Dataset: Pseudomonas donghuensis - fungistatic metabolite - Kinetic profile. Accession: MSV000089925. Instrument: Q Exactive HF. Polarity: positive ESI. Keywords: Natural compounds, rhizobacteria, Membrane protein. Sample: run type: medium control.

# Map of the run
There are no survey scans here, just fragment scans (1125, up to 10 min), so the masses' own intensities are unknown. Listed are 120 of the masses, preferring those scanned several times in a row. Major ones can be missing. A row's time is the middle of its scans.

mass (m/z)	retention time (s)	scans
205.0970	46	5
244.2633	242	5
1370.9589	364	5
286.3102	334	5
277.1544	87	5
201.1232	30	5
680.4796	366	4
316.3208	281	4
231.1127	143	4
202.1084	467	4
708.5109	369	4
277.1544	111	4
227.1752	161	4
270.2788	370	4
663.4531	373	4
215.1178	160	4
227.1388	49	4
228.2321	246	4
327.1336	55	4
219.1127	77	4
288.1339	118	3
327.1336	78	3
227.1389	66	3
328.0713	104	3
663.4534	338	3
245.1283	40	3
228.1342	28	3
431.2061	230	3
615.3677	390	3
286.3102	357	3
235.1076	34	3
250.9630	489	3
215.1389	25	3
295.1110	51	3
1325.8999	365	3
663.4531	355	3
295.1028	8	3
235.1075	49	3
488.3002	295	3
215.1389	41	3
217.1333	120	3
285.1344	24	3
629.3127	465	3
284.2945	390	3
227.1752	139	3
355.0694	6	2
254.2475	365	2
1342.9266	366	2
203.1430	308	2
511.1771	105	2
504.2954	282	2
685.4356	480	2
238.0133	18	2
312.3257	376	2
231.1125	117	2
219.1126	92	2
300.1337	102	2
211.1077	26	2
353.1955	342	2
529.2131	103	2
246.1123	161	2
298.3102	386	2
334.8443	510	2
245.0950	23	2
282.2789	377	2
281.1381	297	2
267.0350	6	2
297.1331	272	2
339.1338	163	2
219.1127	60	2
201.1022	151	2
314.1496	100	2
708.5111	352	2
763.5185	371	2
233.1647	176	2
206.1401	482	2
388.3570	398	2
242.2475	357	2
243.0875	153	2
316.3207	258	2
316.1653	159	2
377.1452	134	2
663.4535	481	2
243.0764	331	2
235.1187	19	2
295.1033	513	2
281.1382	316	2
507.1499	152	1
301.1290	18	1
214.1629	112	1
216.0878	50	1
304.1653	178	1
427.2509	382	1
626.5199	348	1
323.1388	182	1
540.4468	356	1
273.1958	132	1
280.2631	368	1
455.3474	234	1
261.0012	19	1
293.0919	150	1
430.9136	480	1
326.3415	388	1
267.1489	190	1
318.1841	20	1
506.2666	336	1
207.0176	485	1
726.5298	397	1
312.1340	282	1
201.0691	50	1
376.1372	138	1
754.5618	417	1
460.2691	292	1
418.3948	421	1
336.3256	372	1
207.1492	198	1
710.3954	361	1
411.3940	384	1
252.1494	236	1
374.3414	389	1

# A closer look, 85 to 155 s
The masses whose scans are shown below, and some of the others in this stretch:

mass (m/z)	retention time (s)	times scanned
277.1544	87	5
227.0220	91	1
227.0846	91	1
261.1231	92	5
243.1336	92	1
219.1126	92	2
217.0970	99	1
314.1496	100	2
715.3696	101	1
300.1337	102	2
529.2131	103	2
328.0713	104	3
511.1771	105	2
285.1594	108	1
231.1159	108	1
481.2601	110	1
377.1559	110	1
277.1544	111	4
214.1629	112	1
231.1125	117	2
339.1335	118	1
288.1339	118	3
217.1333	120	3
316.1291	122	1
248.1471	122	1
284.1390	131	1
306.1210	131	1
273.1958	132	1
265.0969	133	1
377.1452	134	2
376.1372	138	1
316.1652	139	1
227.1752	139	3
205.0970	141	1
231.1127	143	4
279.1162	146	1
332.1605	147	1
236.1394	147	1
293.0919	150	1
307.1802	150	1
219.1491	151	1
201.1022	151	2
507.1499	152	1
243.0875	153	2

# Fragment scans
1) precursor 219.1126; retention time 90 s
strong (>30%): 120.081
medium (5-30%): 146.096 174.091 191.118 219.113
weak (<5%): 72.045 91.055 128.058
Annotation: The ion is C12H15N2O2+. Class: Carboxylic acids and derivatives.
Fragment ions:
219.113 precursor
191.118 C11H15N2O+ loss of CO
174.091 C11H12NO+ loss of CH3NO
146.096 C10H12N+ loss of C2H3NO2
120.081 C8H10N+ loss of C4H5NO2
72.045 C3H6NO+
Candidates for C12H14N2O2 [M+H]+, with the chance of each:
Cyclo(L-Phe-Ala), CC1NC(=O)C(Cc2ccccc2)NC1=O 0.46
not listed 0.54

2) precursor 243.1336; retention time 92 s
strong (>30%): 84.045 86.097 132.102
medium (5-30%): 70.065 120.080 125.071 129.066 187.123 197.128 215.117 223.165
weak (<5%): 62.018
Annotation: The ion is C11H19N2O4+.
Fragment ions:
197.128 C10H17N2O2+ loss of CH2O2
132.102 C6H14NO2+
129.066 C5H9N2O2+
125.071 C6H9N2O+
86.097 C5H12N+
84.045 C4H6NO+
70.065 C4H8N+

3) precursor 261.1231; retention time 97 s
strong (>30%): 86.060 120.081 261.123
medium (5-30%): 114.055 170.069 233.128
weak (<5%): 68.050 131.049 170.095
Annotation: Tentative: cyclo(Phe-4-Hyp) (C14H16N2O3, [M+H]+), O=C1NC(Cc2ccccc2)C(=O)N2CC(O)CC12, or a close isomer. Ambiguous: cyclo(-L-Phe-D-6-Hyp) (O=C1C(Cc2ccccc2)NC(=O)C2(O)CCCN12) fits too.
Fragment ions:
261.123 precursor
233.128 C13H17N2O2+ loss of CO
170.069 C7H10N2O3+•
131.049 C9H7O+
120.081 C8H10N+
114.055 C5H8NO2+

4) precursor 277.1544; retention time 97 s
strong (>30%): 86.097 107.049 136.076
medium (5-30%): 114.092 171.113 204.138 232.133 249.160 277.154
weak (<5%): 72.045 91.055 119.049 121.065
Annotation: Putatively Cyclo(Tyr-Leu) (C15H20N2O3, [M+H]+): CC(C)CC1NC(=O)C(Cc2ccc(O)cc2)NC1=O No standard was run, so an isomer is possible. Class: Organic acids and derivatives / Carboxylic acids and derivatives.
Fragment ions:
277.154 precursor
249.160 C14H21N2O2+ loss of CO
232.133 C14H18NO2+ loss of CH3NO
204.138 C13H18NO+ loss of C2H3NO2
171.113 C8H15N2O2+
136.076 C8H10NO+
121.065 C8H9O+
119.049 C8H7O+
114.092 C6H12NO+
107.049 C7H7O+
91.055 C7H7+
86.097 C5H12N+
72.045 C3H6NO+

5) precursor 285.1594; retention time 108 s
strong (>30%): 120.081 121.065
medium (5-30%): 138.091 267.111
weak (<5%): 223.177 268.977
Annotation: Tentatively 2-amino-N-[2-(4-hydroxyphenyl)ethyl]-3-phenylpropanamide, NC(Cc1ccccc1)C(=O)NCCc1ccc(O)cc1 (C17H20N2O2, [M+H]+). Class: Carboxylic acids and derivatives.
Fragment ions:
138.091 C8H12NO+
121.065 C8H9O+
120.081 C8H10N+
Candidates for C17H20N2O2 [M+H]+, with the chance of each:
2-amino-N-[2-(4-hydroxyphenyl)ethyl]-3-phenylpropanamide, NC(Cc1ccccc1)C(=O)NCCc1ccc(O)cc1 0.63
not listed 0.37

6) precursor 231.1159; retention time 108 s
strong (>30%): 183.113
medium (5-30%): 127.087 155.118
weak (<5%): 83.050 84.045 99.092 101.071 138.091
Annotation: The ion is C10H19N2O2S+. Class: Carboximidic acids and derivatives.
Fragment ions:
183.113 C9H15N2O2+ loss of CH4S
155.118 C8H15N2O+ loss of C2H4OS
127.087 C6H11N2O+
101.071 C4H9N2O+

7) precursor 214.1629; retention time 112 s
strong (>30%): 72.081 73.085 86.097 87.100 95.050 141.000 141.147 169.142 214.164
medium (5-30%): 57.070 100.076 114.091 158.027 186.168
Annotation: Losses from the precursor: CO to 186.168, CH3NO to 169.142. Small ions: 86.097 C5H12N+. Often a marker: 86.097 (leucine or isoleucine immonium); isomers are possible.

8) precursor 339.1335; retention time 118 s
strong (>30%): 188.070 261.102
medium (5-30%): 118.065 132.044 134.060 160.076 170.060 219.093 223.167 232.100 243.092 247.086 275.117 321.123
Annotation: C19H19N2O4+; most likely C19H18N2O4 as [M+H]+. No structure assigned.
Fragment ions:
261.102 C17H13N2O+ loss of C2H6O3
247.086 C16H11N2O+ loss of C3H8O3
243.092 C17H11N2+
232.100 C16H12N2+•
188.070 C11H10NO2+
170.060 C11H8NO+
160.076 C10H10NO+
134.060 C8H8NO+
132.044 C8H6NO+
118.065 C8H8N+

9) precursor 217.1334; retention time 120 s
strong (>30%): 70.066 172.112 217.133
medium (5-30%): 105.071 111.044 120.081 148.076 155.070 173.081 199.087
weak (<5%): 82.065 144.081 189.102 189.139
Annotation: C13H17N2O+; most likely C13H16N2O as [M+H]+. No structure assigned.
Fragment ions:
217.133 precursor
189.139 C12H17N2+ loss of CO
189.102 C11H13N2O+ loss of C2H4
172.112 C12H14N+ loss of CH3NO
148.076 C9H10NO+ loss of C4H7N
120.081 C8H10N+ loss of C5H7NO
105.071 C8H9+
70.066 C4H8N+

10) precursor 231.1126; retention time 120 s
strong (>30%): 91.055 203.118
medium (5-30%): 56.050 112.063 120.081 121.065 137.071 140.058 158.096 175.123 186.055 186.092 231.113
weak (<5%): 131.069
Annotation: The ion is C13H15N2O2+. Possibly formed in the source.
Fragment ions:
231.113 precursor
203.118 C12H15N2O+ loss of CO
186.092 C12H12NO+ loss of CH3NO
186.055 C11H8NO2+ loss of C2H7N
175.123 C11H15N2+ loss of C2O2
158.096 C11H12N+ loss of C2H3NO2
137.071 C7H9N2O+ loss of C6H6O
121.065 C8H9O+
120.081 C8H10N+
91.055 C7H7+
56.050 C3H6N+

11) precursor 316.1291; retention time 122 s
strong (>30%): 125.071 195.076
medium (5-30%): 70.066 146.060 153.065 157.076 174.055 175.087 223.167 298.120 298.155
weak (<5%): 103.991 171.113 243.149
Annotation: C16H18N3O4+; most likely C16H17N3O4 as [M+H]+. No structure assigned.
Fragment ions:
195.076 C9H11N2O3+
175.087 C10H11N2O+
174.055 C10H8NO2+
157.076 C10H9N2+
153.065 C7H9N2O2+
146.060 C9H8NO+
125.071 C6H9N2O+
70.066 C4H8N+
Candidates for C16H17N3O4 [M+H]+, with the chance of each:
Asperochramide D, O=C1NC(CC2(O)C(=O)Nc3ccccc32)C(=O)N2CCCC12 0.08
O=CNc1ccccc1C(=O)CC1NC(=O)C2CCCN2C1=O (in silico) 0.04
not listed 0.88

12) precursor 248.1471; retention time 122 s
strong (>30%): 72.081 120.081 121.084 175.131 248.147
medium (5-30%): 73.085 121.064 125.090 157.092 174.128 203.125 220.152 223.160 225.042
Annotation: Losses from the precursor: CO to 220.152, CH3NO to 203.125. Small ions: 174.128 C12H16N+, 120.081 C8H10N+. Often a marker: 120.081 (phenylalanine immonium); isomers are possible.

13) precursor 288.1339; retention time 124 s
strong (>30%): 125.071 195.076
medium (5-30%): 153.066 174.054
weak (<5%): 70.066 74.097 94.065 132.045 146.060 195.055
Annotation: The ion is C15H18N3O3+.
Fragment ions:
195.076 C9H11N2O3+ loss of C6H7N
174.054 C10H8NO2+
153.066 C7H9N2O2+
125.071 C6H9N2O+

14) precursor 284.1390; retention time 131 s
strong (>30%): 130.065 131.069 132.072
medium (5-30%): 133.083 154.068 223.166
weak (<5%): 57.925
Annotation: [M+H]+ of C16H17N3O2; probably cyclo(L-Trp-L-Pro), O=C1NC(Cc2c[nH]c3ccccc23)C(=O)N2CCCC12 or a near isomer. Class: Carboxylic acids and derivatives.
Fragment ions:
130.065 C9H8N+

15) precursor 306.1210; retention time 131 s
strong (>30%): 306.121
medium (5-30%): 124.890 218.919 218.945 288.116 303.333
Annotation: Elutes with scan 14, and together they fit one molecule, C16H17N3O2, as [M+H]+ there and [M+Na]+ here. So this ion is probably C16H17N3NaO2+.

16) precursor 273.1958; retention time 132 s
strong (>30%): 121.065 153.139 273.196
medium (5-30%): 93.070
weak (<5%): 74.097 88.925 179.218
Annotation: The ion is C17H25N2O+.
Fragment ions:
273.196 precursor
153.139 C9H17N2+
121.065 C8H9O+
93.070 C7H9+
74.097 C4H12N+

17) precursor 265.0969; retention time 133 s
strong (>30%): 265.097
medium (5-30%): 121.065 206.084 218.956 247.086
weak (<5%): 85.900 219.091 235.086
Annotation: C16H13N2O2+; most likely C16H12N2O2 as [M+H]+. No structure assigned.
Fragment ions:
265.097 precursor
247.086 C16H11N2O+ loss of H2O
235.086 C15H11N2O+ loss of CH2O
219.091 C15H11N2+ loss of CH2O2
206.084 C14H10N2+•
121.065 C8H9O+
Candidates for C16H12N2O2 [M+H]+, with the chance of each:
Perlolyrine, OCc1ccc(-c2nccc3c2[nH]c2ccccc23)o1 0.40
[2-(9H-pyrido[3,4-b]indol-1-yl)furan-3-yl]methanol, OCc1ccoc1-c1nccc2c1[nH]c1ccccc12 0.27
OCc1ccc(-c2nccc3[nH]c4ccccc4c23)o1 0.08
[1-(furan-3-yl)-9H-pyrido[3,4-b]indol-7-yl]methanol, OCc1ccc2c(c1)[nH]c1c(-c3ccoc3)nccc12 0.03
not listed 0.22

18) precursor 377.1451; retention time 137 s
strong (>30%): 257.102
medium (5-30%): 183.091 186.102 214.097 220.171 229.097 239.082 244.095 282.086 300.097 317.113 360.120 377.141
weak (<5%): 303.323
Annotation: [M+H]+ of C17H20N4O6, probably Riboflavin, Cc1cc2nc3c(=O)[nH]c(=O)nc-3n(CC(O)C(O)C(O)CO)c2cc1C. Class: Pteridines and derivatives.
Fragment ions:
360.120 C17H18N3O6+ loss of NH3
317.113 C16H17N2O5+ loss of CH4N2O
300.097 C15H14N3O4+ loss of C2H7NO2
282.086 C12H14N2O6+•
257.102 C12H17O6+
239.082 C14H11N2O2+
229.097 C13H13N2O2+
214.097 C12H12N3O+
186.102 C11H12N3+
183.091 C12H11N2+
Candidates for C17H20N4O6 [M+H]+, with the chance of each:
Riboflavin, Cc1cc2nc3c(=O)[nH]c(=O)nc-3n(CC(O)C(O)C(O)CO)c2cc1C 0.80
not listed 0.20

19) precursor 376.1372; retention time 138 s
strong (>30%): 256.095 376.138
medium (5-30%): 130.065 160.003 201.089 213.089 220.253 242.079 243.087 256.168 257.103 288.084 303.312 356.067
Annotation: Tentative composition C18H17F3N5O+.
Fragment ions:
376.138 precursor
257.103 C13H14F3NO+•
256.095 C13H13F3NO+
243.087 C12H12F3NO+•
242.079 C12H11F3NO+
213.089 C12H12F3+
201.089 C11H12F3+
130.065 C9H8N+

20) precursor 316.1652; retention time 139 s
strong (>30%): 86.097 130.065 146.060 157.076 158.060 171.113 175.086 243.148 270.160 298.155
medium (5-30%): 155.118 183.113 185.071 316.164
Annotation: C17H21N3O3, [M+H]+, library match (level 2). SMILES CC(C)CC1NC(=O)C2CC3(O)c4ccccc4NC3N2C1=O Isomers are not excluded.
Fragment ions:
316.164 precursor
298.155 C17H20N3O2+ loss of H2O
270.160 C16H20N3O+ loss of CH2O2
185.071 C11H9N2O+
183.113 C9H15N2O2+
175.086 C10H11N2O+
171.113 C8H15N2O2+
158.060 C10H8NO+
157.076 C10H9N2+
155.118 C8H15N2O+
146.060 C9H8NO+
130.065 C9H8N+
86.097 C5H12N+

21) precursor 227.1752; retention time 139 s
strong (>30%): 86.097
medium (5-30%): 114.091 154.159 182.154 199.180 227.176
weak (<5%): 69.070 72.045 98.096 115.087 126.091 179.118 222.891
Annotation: The ion is C12H23N2O2+. Class: Carboxylic acids and derivatives.
Fragment ions:
227.176 precursor
199.180 C11H23N2O+ loss of CO
182.154 C11H20NO+ loss of CH3NO
154.159 C10H20N+ loss of C2H3NO2
114.091 C6H12NO+
86.097 C5H12N+

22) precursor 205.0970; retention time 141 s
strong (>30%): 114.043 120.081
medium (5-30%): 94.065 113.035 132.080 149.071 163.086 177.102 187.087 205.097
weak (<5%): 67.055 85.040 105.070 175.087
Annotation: The ion is C11H13N2O2+.
Fragment ions:
205.097 precursor
187.087 C11H11N2O+ loss of H2O
177.102 C10H13N2O+ loss of CO
175.087 C10H11N2O+ loss of CH2O
163.086 C9H11N2O+ loss of C2H2O
149.071 C8H9N2O+ loss of C3H4O
132.080 C9H10N+ loss of C2H3NO2
120.081 C8H10N+ loss of C3H3NO2
113.035 C4H5N2O2+ loss of C7H8
94.065 C6H8N+
85.040 C3H5N2O+

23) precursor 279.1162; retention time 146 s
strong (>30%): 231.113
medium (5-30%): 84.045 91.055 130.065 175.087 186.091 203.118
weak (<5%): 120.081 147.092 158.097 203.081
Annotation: C14H19N2O2S+; most likely C14H18N2O2S as [M+H]+. No structure assigned. Class: Carboxylic acids and derivatives.
Fragment ions:
231.113 C13H15N2O2+ loss of CH4S
203.118 C12H15N2O+ loss of C2H4OS
186.091 C12H12NO+ loss of C2H7NOS
175.087 C10H11N2O+
130.065 C9H8N+
120.081 C8H10N+
91.055 C7H7+
84.045 C4H6NO+
Candidates for C14H18N2O2S [M+H]+, with the chance of each:
3-benzyl-6-(2-methylsulfanylethyl)piperazine-2,5-dione, CSCCC1NC(=O)C(Cc2ccccc2)NC1=O (in silico) 0.21
not listed 0.79

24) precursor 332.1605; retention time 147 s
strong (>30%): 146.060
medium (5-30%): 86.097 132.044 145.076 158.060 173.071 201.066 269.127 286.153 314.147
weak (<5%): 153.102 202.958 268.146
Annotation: C17H22N3O4+; most likely C17H21N3O4 as [M+H]+. No structure assigned.
Fragment ions:
201.066 C11H9N2O2+
173.071 C10H9N2O+
158.060 C10H8NO+
153.102 C8H13N2O+
146.060 C9H8NO+
145.076 C9H9N2+
132.044 C8H6NO+
86.097 C5H12N+
Candidates for C17H21N3O4 [M+H]+, with the chance of each:
CC(C)CC1NC(=O)C2CC3(O)c4ccccc4NC3ON2C1=O (in silico) 0.06
CC(C)CC1NC(=O)C2(O)CC3(O)c4ccccc4NC3N2C1=O (in silico) 0.05
not listed 0.89

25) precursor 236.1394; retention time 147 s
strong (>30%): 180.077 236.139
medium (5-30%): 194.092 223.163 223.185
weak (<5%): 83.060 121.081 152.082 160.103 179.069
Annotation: The ion is C12H18N3O2+.
Fragment ions:
236.139 precursor
194.092 C9H12N3O2+ loss of C3H6
180.077 C8H10N3O2+ loss of C4H8
152.082 C7H10N3O+ loss of C5H8O

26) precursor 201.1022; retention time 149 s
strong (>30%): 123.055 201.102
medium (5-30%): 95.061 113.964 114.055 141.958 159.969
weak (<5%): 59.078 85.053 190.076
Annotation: C12H13N2O+; most likely C12H12N2O as [M+H]+. No structure assigned. This scan alone may not settle the call.
Fragment ions:
201.102 precursor
123.055 C6H7N2O+ loss of C6H6
95.061 C5H7N2+
Candidates for C12H12N2O [M+H]+, with the chance of each:
3-benzyl-5-methyl-1H-pyrazin-2-one, Cc1c[nH]c(=O)c(Cc2ccccc2)n1 0.12
3-amino-4-benzyl-1H-pyridin-2-one, Nc1c(Cc2ccccc2)cc[nH]c1=O 0.04
not listed 0.84

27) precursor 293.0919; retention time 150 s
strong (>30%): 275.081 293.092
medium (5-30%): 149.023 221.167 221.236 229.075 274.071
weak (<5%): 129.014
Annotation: C17H13N2O3+; most likely C17H12N2O3 as [M+H]+. No structure assigned.
Fragment ions:
293.092 precursor
275.081 C17H11N2O2+ loss of H2O
149.023 C8H5O3+
Candidates for C17H12N2O3 [M+H]+, with the chance of each:
3-hydroxy-4-phenyldiazenylnaphthalene-2-carboxylic acid, O=C(O)c1cc2ccccc2c(N=Nc2ccccc2)c1O 0.20
2-[(4-hydroxynaphthalen-1-yl)diazenyl]benzoic acid, O=C(O)c1ccccc1N=Nc1ccc(O)c2ccccc12 0.03
not listed 0.77

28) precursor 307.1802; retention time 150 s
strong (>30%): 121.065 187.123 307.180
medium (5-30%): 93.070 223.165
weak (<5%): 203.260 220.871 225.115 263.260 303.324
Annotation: The ion is C20H23N2O+.
Fragment ions:
307.180 precursor
187.123 C12H15N2+
121.065 C8H9O+
93.070 C7H9+

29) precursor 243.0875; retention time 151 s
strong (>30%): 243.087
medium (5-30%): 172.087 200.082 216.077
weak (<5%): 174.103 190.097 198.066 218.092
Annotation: Putatively lumichrome (C12H10N4O2, [M+H]+): c1(O)nc(O)nc2nc3cc(C)c(C)cc3nc12.
Fragment ions:
243.087 precursor
216.077 C11H10N3O2+ loss of HCN
200.082 C11H10N3O+ loss of HNCO
198.066 C11H8N3O+ loss of CH3NO
172.087 C10H10N3+ loss of C2HNO2

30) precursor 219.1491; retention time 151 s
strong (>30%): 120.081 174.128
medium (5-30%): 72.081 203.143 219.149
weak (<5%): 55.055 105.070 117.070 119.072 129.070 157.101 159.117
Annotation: The ion is C13H19N2O+. Class: Carboxylic acids and derivatives.
Fragment ions:
219.149 precursor
174.128 C12H16N+ loss of CH3NO
120.081 C8H10N+ loss of C5H9NO
117.070 C9H9+
105.070 C8H9+
72.081 C4H10N+

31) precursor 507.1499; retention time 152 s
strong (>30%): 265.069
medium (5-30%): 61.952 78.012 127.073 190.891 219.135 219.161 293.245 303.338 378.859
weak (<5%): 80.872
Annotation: Comes out with scan 29, and the two masses fit one molecule, C12H10N4O2, as [M+H]+ there and [2M+Na]+ here. [2M+Na]+ of C12H10N4O2, probably lumichrome, Cc1cc2nc3[nH]c(=O)[nH]c(=O)c3nc2cc1C. Class: Pteridines and derivatives. This ion alone may not settle the call.
Fragment ions:
265.069 C12H10N4NaO2+

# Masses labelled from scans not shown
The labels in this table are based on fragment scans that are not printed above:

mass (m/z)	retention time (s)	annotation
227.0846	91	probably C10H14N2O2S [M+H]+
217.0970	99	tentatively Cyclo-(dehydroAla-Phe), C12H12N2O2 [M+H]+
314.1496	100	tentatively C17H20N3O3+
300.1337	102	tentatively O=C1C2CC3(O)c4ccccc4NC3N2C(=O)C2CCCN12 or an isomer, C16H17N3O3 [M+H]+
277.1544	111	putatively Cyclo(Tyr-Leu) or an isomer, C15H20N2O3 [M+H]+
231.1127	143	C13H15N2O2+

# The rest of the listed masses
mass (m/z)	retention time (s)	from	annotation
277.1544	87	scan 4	putatively Cyclo(Tyr-Leu) or an isomer, C15H20N2O3 [M+H]+
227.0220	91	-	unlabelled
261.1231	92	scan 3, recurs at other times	tentatively cyclo(Phe-4-Hyp) or an isomer, C14H16N2O3 [M+H]+ (perhaps background, or a peak's tail)
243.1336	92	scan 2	C11H19N2O4+
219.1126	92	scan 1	C12H15N2O2+
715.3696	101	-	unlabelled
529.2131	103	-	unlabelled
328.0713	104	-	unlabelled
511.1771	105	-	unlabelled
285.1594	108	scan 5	tentatively 2-amino-N-[2-(4-hydroxyphenyl)ethyl]-3-phenylpropanamide, C17H20N2O2 [M+H]+
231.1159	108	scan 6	C10H19N2O2S+
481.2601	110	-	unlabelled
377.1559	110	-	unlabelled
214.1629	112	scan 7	unlabelled
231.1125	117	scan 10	C13H15N2O2+
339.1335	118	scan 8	probably C19H18N2O4 [M+H]+
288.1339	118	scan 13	C15H18N3O3+
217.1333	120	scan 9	probably C13H16N2O [M+H]+
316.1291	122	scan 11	probably C16H17N3O4 [M+H]+
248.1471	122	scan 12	unlabelled
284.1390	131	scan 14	likely cyclo(L-Trp-L-Pro) or an isomer, C16H17N3O2 [M+H]+
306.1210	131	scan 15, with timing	probably [M+Na]+ of the molecule that gives 284.1390 (likely cyclo(L-Trp-L-Pro) or an isomer)
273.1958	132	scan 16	C17H25N2O+
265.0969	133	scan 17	probably C16H12N2O2 [M+H]+
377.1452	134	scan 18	likely Riboflavin, C17H20N4O6 [M+H]+
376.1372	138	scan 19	tentatively C18H17F3N5O+
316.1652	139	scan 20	putatively CC(C)CC1NC(=O)C2CC3(O)c4ccccc4NC3N2C1=O or an isomer, C17H21N3O3 [M+H]+
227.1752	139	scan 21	C12H23N2O2+
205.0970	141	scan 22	C11H13N2O2+
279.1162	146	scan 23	probably C14H18N2O2S [M+H]+
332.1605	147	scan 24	probably C17H21N3O4 [M+H]+
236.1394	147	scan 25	C12H18N3O2+
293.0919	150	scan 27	probably C17H12N2O3 [M+H]+
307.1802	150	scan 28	C20H23N2O+
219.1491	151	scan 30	C13H19N2O+
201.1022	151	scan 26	probably C12H12N2O [M+H]+
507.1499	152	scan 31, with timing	probably [2M+Na]+ of the molecule that gives 243.0875 (putatively lumichrome)
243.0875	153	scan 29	putatively lumichrome, C12H10N4O2 [M+H]+

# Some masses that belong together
- At 131 s, 2 masses probably come from one molecule, likely cyclo(L-Trp-L-Pro) or an isomer (C16H17N3O2): 284.1390 [M+H]+ and 306.1210 [M+Na]+.
- At 153 s, 2 masses probably come from one molecule, putatively lumichrome (C12H10N4O2): 243.0875 [M+H]+ and 507.1499 [2M+Na]+.